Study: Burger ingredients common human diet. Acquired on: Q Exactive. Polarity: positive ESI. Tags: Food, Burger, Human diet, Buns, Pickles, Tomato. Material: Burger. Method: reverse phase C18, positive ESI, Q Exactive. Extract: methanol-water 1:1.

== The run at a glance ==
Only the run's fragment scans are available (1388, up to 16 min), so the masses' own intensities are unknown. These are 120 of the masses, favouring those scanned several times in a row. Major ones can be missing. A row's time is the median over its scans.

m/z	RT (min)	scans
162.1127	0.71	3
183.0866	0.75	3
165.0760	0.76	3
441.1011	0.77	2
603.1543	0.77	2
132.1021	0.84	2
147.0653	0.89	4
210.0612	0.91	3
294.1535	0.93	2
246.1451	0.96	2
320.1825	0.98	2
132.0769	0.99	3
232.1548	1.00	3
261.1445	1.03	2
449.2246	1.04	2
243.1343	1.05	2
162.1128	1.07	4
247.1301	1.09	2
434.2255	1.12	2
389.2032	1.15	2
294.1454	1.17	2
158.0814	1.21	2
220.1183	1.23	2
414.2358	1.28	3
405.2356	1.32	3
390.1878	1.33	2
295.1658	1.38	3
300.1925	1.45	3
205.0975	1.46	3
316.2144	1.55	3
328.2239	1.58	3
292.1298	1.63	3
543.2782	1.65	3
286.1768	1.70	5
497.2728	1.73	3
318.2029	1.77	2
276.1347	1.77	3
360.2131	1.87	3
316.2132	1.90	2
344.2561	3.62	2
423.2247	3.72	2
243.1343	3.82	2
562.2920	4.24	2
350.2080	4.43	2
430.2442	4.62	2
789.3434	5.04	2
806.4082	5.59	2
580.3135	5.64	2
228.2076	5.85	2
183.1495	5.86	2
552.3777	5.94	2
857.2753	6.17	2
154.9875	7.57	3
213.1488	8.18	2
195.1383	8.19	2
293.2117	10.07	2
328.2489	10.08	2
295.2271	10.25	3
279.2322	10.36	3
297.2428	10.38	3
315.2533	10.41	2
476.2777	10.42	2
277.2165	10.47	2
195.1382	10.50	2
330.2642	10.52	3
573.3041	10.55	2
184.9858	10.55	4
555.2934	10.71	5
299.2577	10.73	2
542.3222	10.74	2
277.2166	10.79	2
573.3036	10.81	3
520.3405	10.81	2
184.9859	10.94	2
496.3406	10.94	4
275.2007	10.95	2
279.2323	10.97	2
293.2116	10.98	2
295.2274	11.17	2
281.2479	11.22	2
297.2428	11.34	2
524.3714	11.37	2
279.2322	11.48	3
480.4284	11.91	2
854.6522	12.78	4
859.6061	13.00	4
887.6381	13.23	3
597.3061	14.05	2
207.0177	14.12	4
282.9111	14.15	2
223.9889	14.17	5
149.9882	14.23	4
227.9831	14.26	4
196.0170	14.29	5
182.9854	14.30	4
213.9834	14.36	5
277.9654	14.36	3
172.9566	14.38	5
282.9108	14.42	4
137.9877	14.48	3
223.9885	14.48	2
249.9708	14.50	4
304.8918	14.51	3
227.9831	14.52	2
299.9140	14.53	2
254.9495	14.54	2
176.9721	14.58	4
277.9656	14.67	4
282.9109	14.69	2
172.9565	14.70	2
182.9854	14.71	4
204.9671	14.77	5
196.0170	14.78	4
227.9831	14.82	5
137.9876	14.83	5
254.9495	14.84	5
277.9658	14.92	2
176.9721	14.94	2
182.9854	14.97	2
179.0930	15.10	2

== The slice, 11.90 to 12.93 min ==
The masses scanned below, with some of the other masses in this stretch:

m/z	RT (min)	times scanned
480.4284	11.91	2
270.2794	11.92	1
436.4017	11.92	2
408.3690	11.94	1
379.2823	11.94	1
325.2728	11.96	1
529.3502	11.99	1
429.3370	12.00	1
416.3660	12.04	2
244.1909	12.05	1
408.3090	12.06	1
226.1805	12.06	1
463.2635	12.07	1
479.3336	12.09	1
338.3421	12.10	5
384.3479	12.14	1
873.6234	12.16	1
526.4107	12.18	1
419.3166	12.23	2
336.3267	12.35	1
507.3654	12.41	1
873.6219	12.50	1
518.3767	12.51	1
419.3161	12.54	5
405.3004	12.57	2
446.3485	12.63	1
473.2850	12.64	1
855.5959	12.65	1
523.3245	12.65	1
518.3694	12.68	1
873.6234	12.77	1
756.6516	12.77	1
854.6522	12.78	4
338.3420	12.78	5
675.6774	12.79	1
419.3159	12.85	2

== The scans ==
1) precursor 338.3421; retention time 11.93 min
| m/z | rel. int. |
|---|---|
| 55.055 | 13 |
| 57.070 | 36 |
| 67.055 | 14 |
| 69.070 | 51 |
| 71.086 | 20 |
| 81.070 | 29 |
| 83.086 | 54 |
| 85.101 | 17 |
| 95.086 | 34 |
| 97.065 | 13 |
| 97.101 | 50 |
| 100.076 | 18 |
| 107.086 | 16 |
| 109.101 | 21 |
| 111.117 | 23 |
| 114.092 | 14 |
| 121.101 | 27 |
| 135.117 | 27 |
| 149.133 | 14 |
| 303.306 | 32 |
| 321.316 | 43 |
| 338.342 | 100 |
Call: Lipid FA 22:1 amide (C22H43NO, [M+H]+), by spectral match. Compound class: fatty acid amide.
Peak formulas, by exact mass: m/z 55.055 C4H7+ | m/z 57.070 C4H9+ | m/z 67.055 C5H7+ | m/z 69.070 C5H9+ | m/z 71.086 C5H11+ | m/z 81.070 C6H9+ | m/z 83.086 C6H11+ | m/z 85.101 C6H13+ | m/z 95.086 C7H11+ | m/z 97.065 C6H9O+ | m/z 97.101 C7H13+ | m/z 100.076 C5H10NO+ | m/z 107.086 C8H11+ | m/z 109.101 C8H13+ | m/z 111.117 C8H15+ | m/z 114.092 C6H12NO+ | m/z 121.101 C9H13+ | m/z 135.117 C10H15+ | m/z 149.133 C11H17+ | m/z 303.306 C22H39+ (H2O + NH3 lost) | m/z 321.316 C22H41O+ (NH3 lost) | m/z 338.342 C22H44NO+ (precursor)

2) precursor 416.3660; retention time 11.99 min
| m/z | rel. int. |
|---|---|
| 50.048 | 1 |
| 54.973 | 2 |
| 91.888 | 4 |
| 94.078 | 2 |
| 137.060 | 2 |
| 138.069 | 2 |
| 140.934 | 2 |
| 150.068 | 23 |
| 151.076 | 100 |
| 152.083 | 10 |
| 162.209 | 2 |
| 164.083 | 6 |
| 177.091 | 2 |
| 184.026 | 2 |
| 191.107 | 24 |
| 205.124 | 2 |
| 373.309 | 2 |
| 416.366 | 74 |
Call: Low-mass fragments fit 151.076 C9H11O2+. Ranked ion formulas (unconfirmed): C24H51NO2P+, score 0.15.

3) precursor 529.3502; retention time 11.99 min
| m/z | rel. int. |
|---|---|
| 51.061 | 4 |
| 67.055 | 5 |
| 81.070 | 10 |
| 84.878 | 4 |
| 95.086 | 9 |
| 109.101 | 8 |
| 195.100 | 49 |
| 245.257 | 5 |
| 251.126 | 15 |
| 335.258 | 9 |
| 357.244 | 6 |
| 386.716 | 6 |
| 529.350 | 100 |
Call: Low-mass fragments fit 109.101 C8H13+, 95.086 C7H11+, 81.070 C6H9+, 67.055 C5H7+. Ranked ion formulas (unconfirmed): C30H50NaO6+, score 0.21.

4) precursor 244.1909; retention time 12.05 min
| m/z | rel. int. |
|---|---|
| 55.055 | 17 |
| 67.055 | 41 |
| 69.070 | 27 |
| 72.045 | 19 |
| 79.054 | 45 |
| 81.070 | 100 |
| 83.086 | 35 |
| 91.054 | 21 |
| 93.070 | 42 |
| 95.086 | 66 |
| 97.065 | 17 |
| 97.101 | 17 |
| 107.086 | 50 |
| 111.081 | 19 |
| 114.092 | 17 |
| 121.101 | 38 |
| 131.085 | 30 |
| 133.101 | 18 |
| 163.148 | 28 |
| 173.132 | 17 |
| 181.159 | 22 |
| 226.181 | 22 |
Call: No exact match. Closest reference: Brassylic acid, O=C(O)CCCCCCCCCCCC(=O)O ([M+H]+ 245.1747), shifted by -0.9840 (+HN -O). Formula C13H25NO3, [M+H]+. Reads as O replaced by NH (such as acid to amide). The scaffold is a hypothesis.
Peak formulas, by exact mass: m/z 55.055 C4H7+ | m/z 67.055 C5H7+ | m/z 69.070 C5H9+ | m/z 79.054 C6H7+ | m/z 81.070 C6H9+ | m/z 83.086 C6H11+ | m/z 91.054 C7H7+ | m/z 93.070 C7H9+ | m/z 95.086 C7H11+ | m/z 97.065 C6H9O+ | m/z 97.101 C7H13+ | m/z 107.086 C8H11+ | m/z 111.081 C7H11O+ | m/z 114.092 C6H12NO+ | m/z 121.101 C9H13+ | m/z 131.085 C10H11+ | m/z 163.148 C12H19+ | m/z 173.132 C13H17+ | m/z 181.159 C12H21O+ (CH5NO2 lost) | m/z 226.181 C13H24NO2+ (H2O lost)

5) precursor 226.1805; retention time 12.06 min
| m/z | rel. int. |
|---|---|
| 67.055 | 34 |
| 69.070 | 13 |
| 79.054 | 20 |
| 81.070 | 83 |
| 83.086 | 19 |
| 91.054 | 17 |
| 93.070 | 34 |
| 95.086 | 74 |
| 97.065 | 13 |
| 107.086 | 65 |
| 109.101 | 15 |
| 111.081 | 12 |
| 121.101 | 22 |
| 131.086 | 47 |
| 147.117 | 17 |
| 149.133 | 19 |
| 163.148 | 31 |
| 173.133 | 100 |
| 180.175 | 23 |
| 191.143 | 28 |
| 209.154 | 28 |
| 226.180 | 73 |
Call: Comes out with scan 4, and together they fit one molecule, C13H25NO3, as [M+H]+ there and [M+H-H2O]+ here. That would make the ion C13H24NO2+.
Peak formulas, by exact mass: m/z 67.055 C5H7+ | m/z 69.070 C5H9+ | m/z 79.054 C6H7+ | m/z 81.070 C6H9+ | m/z 83.086 C6H11+ | m/z 91.054 C7H7+ | m/z 93.070 C7H9+ | m/z 95.086 C7H11+ | m/z 97.065 C6H9O+ | m/z 107.086 C8H11+ | m/z 109.101 C8H13+ | m/z 111.081 C7H11O+ | m/z 121.101 C9H13+ | m/z 131.086 C10H11+ | m/z 147.117 C11H15+ | m/z 149.133 C11H17+ (C2H7NO2 lost) | m/z 163.148 C12H19+ (CH5NO2 lost) | m/z 173.133 C13H17+ (2 H2O + NH3 lost) | m/z 180.175 C12H22N+ (CH2O2 lost) | m/z 191.143 C13H19O+ (H2O + NH3 lost) | m/z 209.154 C13H21O2+ (NH3 lost) | m/z 226.180 C13H24NO2+ (precursor)

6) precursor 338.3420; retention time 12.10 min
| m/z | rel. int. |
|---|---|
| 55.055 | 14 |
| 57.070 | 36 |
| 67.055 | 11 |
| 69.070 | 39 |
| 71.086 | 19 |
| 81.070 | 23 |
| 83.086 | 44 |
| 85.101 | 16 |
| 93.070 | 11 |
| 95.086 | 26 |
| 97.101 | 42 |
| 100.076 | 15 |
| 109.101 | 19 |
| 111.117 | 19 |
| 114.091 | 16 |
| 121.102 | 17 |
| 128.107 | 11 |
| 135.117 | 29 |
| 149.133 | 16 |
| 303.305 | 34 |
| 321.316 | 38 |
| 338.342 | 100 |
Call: FA 22:1 amide, C22H43NO, [M+H]+ (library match). (fatty acid amide).
Peak formulas, by exact mass: m/z 55.055 C4H7+ | m/z 57.070 C4H9+ | m/z 67.055 C5H7+ | m/z 69.070 C5H9+ | m/z 71.086 C5H11+ | m/z 81.070 C6H9+ | m/z 83.086 C6H11+ | m/z 85.101 C6H13+ | m/z 93.070 C7H9+ | m/z 95.086 C7H11+ | m/z 97.101 C7H13+ | m/z 100.076 C5H10NO+ | m/z 109.101 C8H13+ | m/z 111.117 C8H15+ | m/z 114.091 C6H12NO+ | m/z 121.102 C9H13+ | m/z 128.107 C7H14NO+ | m/z 135.117 C10H15+ | m/z 149.133 C11H17+ | m/z 303.305 C22H39+ (H2O + NH3 lost) | m/z 321.316 C22H41O+ (NH3 lost) | m/z 338.342 C22H44NO+ (precursor)

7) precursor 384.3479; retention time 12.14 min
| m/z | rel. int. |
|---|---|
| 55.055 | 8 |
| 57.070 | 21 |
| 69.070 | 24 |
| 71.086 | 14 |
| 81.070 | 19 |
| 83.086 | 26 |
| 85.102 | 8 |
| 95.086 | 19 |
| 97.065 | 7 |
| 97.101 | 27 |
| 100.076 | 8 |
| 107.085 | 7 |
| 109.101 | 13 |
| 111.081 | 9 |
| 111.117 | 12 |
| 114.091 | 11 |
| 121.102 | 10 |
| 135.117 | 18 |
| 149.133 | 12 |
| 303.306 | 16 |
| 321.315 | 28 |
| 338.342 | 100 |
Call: Likely formula C23H45NO3 ([M+H]+, ion C23H46NO3+). (p = 0.96).
Peak formulas, by exact mass: m/z 55.055 C4H7+ | m/z 57.070 C4H9+ | m/z 69.070 C5H9+ | m/z 71.086 C5H11+ | m/z 81.070 C6H9+ | m/z 83.086 C6H11+ | m/z 85.102 C6H13+ | m/z 95.086 C7H11+ | m/z 97.065 C6H9O+ | m/z 97.101 C7H13+ | m/z 100.076 C5H10NO+ | m/z 107.085 C8H11+ | m/z 109.101 C8H13+ | m/z 111.081 C7H11O+ | m/z 111.117 C8H15+ | m/z 114.091 C6H12NO+ | m/z 121.102 C9H13+ | m/z 135.117 C10H15+ | m/z 149.133 C11H17+ | m/z 303.306 C22H39+ | m/z 321.315 C22H41O+ (CH5NO2 lost) | m/z 338.342 C22H44NO+ (CH2O2 lost)
Possible structures for C23H45NO3 [M+H]+ (probability): 23-amino-23-oxotricosanoic acid, NC(=O)CCCCCCCCCCCCCCCCCCCCCC(=O)O: 14% | none of these: 86%

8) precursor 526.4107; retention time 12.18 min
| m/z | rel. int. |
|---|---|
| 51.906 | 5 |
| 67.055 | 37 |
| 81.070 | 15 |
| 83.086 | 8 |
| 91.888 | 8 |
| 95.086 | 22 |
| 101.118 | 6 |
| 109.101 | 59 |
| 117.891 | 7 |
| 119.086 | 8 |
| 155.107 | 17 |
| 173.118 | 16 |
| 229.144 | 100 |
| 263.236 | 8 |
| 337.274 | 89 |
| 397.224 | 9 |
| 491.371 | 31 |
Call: Likely formula C30H52O6 ([M+NH4]+, ion C30H56NO6+). (p = 0.97). Likely class: Glycerolipids.
Peak formulas, by exact mass: m/z 67.055 C5H7+ | m/z 81.070 C6H9+ | m/z 83.086 C6H11+ | m/z 95.086 C7H11+ | m/z 109.101 C8H13+ | m/z 119.086 C9H11+ | m/z 155.107 C9H15O2+ | m/z 173.118 C9H17O3+ | m/z 229.144 C12H21O4+ | m/z 337.274 C21H37O3+

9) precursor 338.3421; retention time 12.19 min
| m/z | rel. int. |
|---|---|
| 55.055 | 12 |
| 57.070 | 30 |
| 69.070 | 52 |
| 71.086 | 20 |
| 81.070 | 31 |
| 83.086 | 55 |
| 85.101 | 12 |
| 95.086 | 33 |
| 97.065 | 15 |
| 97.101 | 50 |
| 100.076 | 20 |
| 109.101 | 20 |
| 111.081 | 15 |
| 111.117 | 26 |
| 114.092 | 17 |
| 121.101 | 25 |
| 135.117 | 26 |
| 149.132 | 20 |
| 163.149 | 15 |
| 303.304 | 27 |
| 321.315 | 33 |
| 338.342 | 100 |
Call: Ion formula C22H44NO+; adduct and structure open. (p = 1.00). Likely class: Fatty Acyls.
Peak formulas, by exact mass: m/z 55.055 C4H7+ | m/z 57.070 C4H9+ | m/z 69.070 C5H9+ | m/z 71.086 C5H11+ | m/z 81.070 C6H9+ | m/z 83.086 C6H11+ | m/z 85.101 C6H13+ | m/z 95.086 C7H11+ | m/z 97.065 C6H9O+ | m/z 97.101 C7H13+ | m/z 100.076 C5H10NO+ | m/z 109.101 C8H13+ | m/z 111.081 C7H11O+ | m/z 111.117 C8H15+ | m/z 114.092 C6H12NO+ | m/z 121.101 C9H13+ | m/z 135.117 C10H15+ | m/z 149.132 C11H17+ | m/z 163.149 C12H19+ | m/z 303.304 C22H39+ (H2O + NH3 lost) | m/z 321.315 C22H41O+ (NH3 lost) | m/z 338.342 C22H44NO+ (precursor)

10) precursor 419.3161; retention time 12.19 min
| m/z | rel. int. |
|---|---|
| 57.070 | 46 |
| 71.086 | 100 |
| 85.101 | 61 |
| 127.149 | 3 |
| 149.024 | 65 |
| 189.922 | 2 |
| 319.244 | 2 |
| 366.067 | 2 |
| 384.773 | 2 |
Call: C26H43O4+ fits the precursor's mass; [M+H]+ of C26H42O4. Structure not assigned.
Peak formulas, by exact mass: m/z 57.070 C4H9+ | m/z 71.086 C5H11+ | m/z 85.101 C6H13+ | m/z 149.024 C8H5O3+

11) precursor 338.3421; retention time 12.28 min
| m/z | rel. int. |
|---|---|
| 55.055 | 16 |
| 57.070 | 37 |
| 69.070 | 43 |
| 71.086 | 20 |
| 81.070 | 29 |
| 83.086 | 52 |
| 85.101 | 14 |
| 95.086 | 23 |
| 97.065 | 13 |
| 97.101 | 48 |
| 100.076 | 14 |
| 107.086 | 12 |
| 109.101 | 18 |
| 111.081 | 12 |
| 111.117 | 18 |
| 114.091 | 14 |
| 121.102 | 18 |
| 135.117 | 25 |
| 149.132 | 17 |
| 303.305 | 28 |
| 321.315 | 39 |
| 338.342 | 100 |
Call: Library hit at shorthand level: FA 22:1 amide | C22H43NO | [M+H]+. (fatty acid amide).
Peak formulas, by exact mass: m/z 55.055 C4H7+ | m/z 57.070 C4H9+ | m/z 69.070 C5H9+ | m/z 71.086 C5H11+ | m/z 81.070 C6H9+ | m/z 83.086 C6H11+ | m/z 85.101 C6H13+ | m/z 95.086 C7H11+ | m/z 97.065 C6H9O+ | m/z 97.101 C7H13+ | m/z 100.076 C5H10NO+ | m/z 107.086 C8H11+ | m/z 109.101 C8H13+ | m/z 111.081 C7H11O+ | m/z 111.117 C8H15+ | m/z 114.091 C6H12NO+ | m/z 121.102 C9H13+ | m/z 135.117 C10H15+ | m/z 149.132 C11H17+ | m/z 303.305 C22H39+ (H2O + NH3 lost) | m/z 321.315 C22H41O+ (NH3 lost) | m/z 338.342 C22H44NO+ (precursor)

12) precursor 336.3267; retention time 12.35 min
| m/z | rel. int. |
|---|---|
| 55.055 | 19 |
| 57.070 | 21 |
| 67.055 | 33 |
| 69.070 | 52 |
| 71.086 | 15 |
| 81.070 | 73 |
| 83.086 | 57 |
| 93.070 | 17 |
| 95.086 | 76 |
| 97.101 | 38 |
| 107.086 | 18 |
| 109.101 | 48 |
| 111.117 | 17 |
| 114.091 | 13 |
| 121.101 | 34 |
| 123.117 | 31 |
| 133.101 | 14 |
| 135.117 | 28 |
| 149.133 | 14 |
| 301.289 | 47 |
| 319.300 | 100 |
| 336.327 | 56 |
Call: Likely formula C22H41NO ([M+H]+, ion C22H42NO+). (p = 0.93).
Peak formulas, by exact mass: m/z 55.055 C4H7+ | m/z 57.070 C4H9+ | m/z 67.055 C5H7+ | m/z 69.070 C5H9+ | m/z 71.086 C5H11+ | m/z 81.070 C6H9+ | m/z 83.086 C6H11+ | m/z 93.070 C7H9+ | m/z 95.086 C7H11+ | m/z 97.101 C7H13+ | m/z 107.086 C8H11+ | m/z 109.101 C8H13+ | m/z 111.117 C8H15+ | m/z 114.091 C6H12NO+ | m/z 121.101 C9H13+ | m/z 123.117 C9H15+ | m/z 133.101 C10H13+ | m/z 135.117 C10H15+ | m/z 149.133 C11H17+ | m/z 301.289 C22H37+ (H2O + NH3 lost) | m/z 319.300 C22H39O+ (NH3 lost) | m/z 336.327 C22H42NO+ (precursor)

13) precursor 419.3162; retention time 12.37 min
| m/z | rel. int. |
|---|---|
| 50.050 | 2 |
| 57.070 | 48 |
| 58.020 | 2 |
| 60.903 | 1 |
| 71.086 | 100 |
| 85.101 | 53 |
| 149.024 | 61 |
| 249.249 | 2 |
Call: Ion C26H43O4+; neutral C26H42O4, RDBE 6; structure open.
Peak formulas, by exact mass: m/z 57.070 C4H9+ | m/z 71.086 C5H11+ | m/z 85.101 C6H13+ | m/z 149.024 C8H5O3+

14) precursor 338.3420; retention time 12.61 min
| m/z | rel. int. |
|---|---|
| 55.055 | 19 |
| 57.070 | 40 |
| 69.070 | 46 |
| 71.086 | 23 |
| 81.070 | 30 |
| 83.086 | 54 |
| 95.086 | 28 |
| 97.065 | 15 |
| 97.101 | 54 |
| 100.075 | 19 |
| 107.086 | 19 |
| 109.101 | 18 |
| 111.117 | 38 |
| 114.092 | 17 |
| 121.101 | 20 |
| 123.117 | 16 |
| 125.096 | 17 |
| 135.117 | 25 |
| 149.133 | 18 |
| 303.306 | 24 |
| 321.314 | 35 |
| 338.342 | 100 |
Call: C22H43NO, seen as [M+H]+: FA 22:1 amide. Class: fatty acid amide.
Peak formulas, by exact mass: m/z 55.055 C4H7+ | m/z 57.070 C4H9+ | m/z 69.070 C5H9+ | m/z 71.086 C5H11+ | m/z 81.070 C6H9+ | m/z 83.086 C6H11+ | m/z 95.086 C7H11+ | m/z 97.065 C6H9O+ | m/z 97.101 C7H13+ | m/z 100.075 C5H10NO+ | m/z 107.086 C8H11+ | m/z 109.101 C8H13+ | m/z 111.117 C8H15+ | m/z 114.092 C6H12NO+ | m/z 121.101 C9H13+ | m/z 123.117 C9H15+ | m/z 125.096 C8H13O+ | m/z 135.117 C10H15+ | m/z 149.133 C11H17+ | m/z 303.306 C22H39+ (H2O + NH3 lost) | m/z 338.342 C22H44NO+ (precursor)

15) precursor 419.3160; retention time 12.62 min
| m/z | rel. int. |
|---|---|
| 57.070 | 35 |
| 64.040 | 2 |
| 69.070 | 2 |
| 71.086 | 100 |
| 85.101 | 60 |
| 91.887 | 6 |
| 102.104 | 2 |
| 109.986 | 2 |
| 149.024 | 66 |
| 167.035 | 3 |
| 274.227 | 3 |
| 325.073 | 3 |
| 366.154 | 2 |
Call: Level 4: C26H42O4 | [M+H]+.
Peak formulas, by exact mass: m/z 57.070 C4H9+ | m/z 71.086 C5H11+ | m/z 85.101 C6H13+ | m/z 149.024 C8H5O3+

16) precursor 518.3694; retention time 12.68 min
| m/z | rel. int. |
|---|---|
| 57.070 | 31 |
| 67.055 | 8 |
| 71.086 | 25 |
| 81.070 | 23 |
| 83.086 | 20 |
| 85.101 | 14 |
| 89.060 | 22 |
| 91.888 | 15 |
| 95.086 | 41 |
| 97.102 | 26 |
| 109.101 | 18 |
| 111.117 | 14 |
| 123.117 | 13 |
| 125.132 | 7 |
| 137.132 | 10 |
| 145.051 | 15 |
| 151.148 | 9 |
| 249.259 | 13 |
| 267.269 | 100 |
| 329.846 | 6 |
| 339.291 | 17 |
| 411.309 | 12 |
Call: Best ion formula, uncertain: C27H52NO8+. (p = 0.79).
Peak formulas, by exact mass: m/z 57.070 C4H9+ | m/z 67.055 C5H7+ | m/z 71.086 C5H11+ | m/z 81.070 C6H9+ | m/z 83.086 C6H11+ | m/z 85.101 C6H13+ | m/z 95.086 C7H11+ | m/z 97.102 C7H13+ | m/z 109.101 C8H13+ | m/z 111.117 C8H15+ | m/z 123.117 C9H15+ | m/z 125.132 C9H17+ | m/z 137.132 C10H17+ | m/z 145.051 C6H9O4+ | m/z 151.148 C11H19+ | m/z 267.269 C18H35O+ | m/z 339.291 C21H39O3+

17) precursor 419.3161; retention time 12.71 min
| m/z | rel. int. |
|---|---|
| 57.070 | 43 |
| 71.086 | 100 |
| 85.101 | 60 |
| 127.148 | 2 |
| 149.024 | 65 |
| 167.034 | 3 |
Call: Best formula C26H42O4 as [M+H]+; not identified further.
Peak formulas, by exact mass: m/z 57.070 C4H9+ | m/z 71.086 C5H11+ | m/z 85.101 C6H13+ | m/z 149.024 C8H5O3+

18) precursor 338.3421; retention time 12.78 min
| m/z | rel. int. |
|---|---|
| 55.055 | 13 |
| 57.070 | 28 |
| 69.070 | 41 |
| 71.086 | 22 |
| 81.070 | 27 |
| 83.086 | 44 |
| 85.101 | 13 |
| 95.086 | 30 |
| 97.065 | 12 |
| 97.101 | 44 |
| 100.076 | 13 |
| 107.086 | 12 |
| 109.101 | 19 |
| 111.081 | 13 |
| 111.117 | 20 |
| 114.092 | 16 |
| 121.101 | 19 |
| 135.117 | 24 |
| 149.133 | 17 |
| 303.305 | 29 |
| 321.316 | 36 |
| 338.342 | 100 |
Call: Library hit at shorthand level: FA 22:1 amide | C22H43NO | [M+H]+. Class: fatty acid amide.
Peak formulas, by exact mass: m/z 55.055 C4H7+ | m/z 57.070 C4H9+ | m/z 69.070 C5H9+ | m/z 71.086 C5H11+ | m/z 81.070 C6H9+ | m/z 83.086 C6H11+ | m/z 85.101 C6H13+ | m/z 95.086 C7H11+ | m/z 97.065 C6H9O+ | m/z 97.101 C7H13+ | m/z 100.076 C5H10NO+ | m/z 107.086 C8H11+ | m/z 109.101 C8H13+ | m/z 111.081 C7H11O+ | m/z 111.117 C8H15+ | m/z 114.092 C6H12NO+ | m/z 121.101 C9H13+ | m/z 135.117 C10H15+ | m/z 149.133 C11H17+ | m/z 303.305 C22H39+ (H2O + NH3 lost) | m/z 321.316 C22H41O+ (NH3 lost) | m/z 338.342 C22H44NO+ (precursor)

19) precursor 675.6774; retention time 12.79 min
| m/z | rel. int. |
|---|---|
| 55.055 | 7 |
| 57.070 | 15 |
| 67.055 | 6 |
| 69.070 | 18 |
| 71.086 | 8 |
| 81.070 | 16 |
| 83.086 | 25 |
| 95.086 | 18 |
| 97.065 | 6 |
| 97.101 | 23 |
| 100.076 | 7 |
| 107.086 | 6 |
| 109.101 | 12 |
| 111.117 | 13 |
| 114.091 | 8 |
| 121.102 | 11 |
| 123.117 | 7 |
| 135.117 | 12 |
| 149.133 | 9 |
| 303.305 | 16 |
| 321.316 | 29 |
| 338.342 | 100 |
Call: Ion formula C44H87N2O2+; adduct and structure open. (p = 0.99). Likely class: Fatty Acyls.
Peak formulas, by exact mass: m/z 55.055 C4H7+ | m/z 57.070 C4H9+ | m/z 67.055 C5H7+ | m/z 69.070 C5H9+ | m/z 71.086 C5H11+ | m/z 81.070 C6H9+ | m/z 83.086 C6H11+ | m/z 95.086 C7H11+ | m/z 97.065 C6H9O+ | m/z 97.101 C7H13+ | m/z 100.076 C5H10NO+ | m/z 107.086 C8H11+ | m/z 109.101 C8H13+ | m/z 111.117 C8H15+ | m/z 114.091 C6H12NO+ | m/z 121.102 C9H13+ | m/z 123.117 C9H15+ | m/z 135.117 C10H15+ | m/z 149.133 C11H17+ | m/z 303.305 C22H39+ | m/z 321.316 C22H41O+ | m/z 338.342 C22H44NO+

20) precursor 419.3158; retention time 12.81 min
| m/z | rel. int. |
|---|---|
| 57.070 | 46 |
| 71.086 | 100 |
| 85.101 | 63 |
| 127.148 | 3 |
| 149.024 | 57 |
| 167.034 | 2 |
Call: Level 4: C26H42O4 | [M+H]+.
Peak formulas, by exact mass: m/z 57.070 C4H9+ | m/z 71.086 C5H11+ | m/z 85.101 C6H13+ | m/z 149.024 C8H5O3+

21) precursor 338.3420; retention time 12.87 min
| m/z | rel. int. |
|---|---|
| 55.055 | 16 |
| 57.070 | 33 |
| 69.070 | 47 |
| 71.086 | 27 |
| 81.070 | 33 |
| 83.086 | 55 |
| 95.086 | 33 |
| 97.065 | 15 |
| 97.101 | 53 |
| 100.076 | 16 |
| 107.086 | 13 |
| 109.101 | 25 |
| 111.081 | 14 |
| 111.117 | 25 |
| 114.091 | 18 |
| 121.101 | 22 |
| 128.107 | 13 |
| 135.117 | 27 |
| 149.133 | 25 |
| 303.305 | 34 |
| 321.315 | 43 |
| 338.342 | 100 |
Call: FA 22:1 amide, C22H43NO, [M+H]+ (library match). Double-bond position and branching are not determined. Compound class: fatty acid amide.
Peak formulas, by exact mass: m/z 55.055 C4H7+ | m/z 57.070 C4H9+ | m/z 69.070 C5H9+ | m/z 71.086 C5H11+ | m/z 81.070 C6H9+ | m/z 83.086 C6H11+ | m/z 95.086 C7H11+ | m/z 97.065 C6H9O+ | m/z 97.101 C7H13+ | m/z 100.076 C5H10NO+ | m/z 107.086 C8H11+ | m/z 109.101 C8H13+ | m/z 111.081 C7H11O+ | m/z 111.117 C8H15+ | m/z 114.091 C6H12NO+ | m/z 121.101 C9H13+ | m/z 128.107 C7H14NO+ | m/z 135.117 C10H15+ | m/z 149.133 C11H17+ | m/z 303.305 C22H39+ (H2O + NH3 lost) | m/z 321.315 C22H41O+ (NH3 lost) | m/z 338.342 C22H44NO+ (precursor)

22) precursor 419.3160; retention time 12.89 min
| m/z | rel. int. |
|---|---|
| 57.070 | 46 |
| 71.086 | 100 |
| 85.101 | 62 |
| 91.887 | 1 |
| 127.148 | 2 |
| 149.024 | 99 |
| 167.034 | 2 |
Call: Formula C26H42O4 ([M+H]+), rings plus double bonds: 6. No structure assigned.
Peak formulas, by exact mass: m/z 57.070 C4H9+ | m/z 71.086 C5H11+ | m/z 85.101 C6H13+ | m/z 149.024 C8H5O3+

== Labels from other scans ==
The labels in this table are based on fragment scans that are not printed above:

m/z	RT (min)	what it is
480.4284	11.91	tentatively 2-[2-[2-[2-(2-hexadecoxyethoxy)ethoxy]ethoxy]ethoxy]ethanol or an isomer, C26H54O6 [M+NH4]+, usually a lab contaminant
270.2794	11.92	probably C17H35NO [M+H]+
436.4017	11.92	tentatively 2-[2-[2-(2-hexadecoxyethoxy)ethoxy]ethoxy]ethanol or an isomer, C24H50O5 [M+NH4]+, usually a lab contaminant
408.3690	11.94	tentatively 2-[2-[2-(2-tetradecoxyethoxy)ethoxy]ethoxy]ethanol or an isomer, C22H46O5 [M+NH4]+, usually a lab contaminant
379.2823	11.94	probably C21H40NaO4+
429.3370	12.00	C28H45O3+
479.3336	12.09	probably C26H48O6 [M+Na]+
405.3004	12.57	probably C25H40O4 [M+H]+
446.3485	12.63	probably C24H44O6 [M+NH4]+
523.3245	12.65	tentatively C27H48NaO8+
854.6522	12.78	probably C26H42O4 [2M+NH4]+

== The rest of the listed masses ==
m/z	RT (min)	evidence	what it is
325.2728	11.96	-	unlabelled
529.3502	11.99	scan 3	unlabelled
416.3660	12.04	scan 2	unlabelled
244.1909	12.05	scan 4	probably C13H25NO3 [M+H]+
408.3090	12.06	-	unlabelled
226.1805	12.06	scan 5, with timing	probably [M+H-H2O]+ of the molecule that gives 244.1909 (C13H25NO3)
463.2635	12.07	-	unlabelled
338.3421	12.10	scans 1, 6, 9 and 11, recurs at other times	putatively FA 22:1 amide, C22H43NO [M+H]+, usually a lab contaminant (perhaps background, or a peak's tail)
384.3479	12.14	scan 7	probably C23H45NO3 [M+H]+
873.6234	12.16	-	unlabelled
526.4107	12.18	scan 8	probably C30H52O6 [M+NH4]+
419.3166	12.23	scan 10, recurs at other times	probably C26H42O4 [M+H]+ (perhaps background, or a peak's tail)
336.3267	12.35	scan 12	probably C22H41NO [M+H]+
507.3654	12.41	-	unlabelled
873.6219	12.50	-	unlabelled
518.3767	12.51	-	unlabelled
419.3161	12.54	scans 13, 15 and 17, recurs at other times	probably C26H42O4 [M+H]+ (perhaps background, or a peak's tail)
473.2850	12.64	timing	probably [M+2Na-H]+ of the molecule that gives 446.3485 (C24H44O6)
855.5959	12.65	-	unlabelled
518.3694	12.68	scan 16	tentatively C27H52NO8+
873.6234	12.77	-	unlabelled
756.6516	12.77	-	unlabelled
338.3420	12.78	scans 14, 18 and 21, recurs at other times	putatively FA 22:1 amide, C22H43NO [M+H]+, usually a lab contaminant (perhaps background, or a peak's tail)
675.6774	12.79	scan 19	C44H87N2O2+
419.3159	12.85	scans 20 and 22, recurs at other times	probably C26H42O4 [M+H]+ (perhaps background, or a peak's tail)

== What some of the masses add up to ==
- At 12.05 min, 2 masses probably come from one molecule, C13H25NO3: 244.1909 [M+H]+ and 226.1805 [M+H-H2O]+.
- At 12.63 min, 2 masses probably come from one molecule, C24H44O6: 446.3485 [M+NH4]+ and 473.2850 [M+2Na-H]+.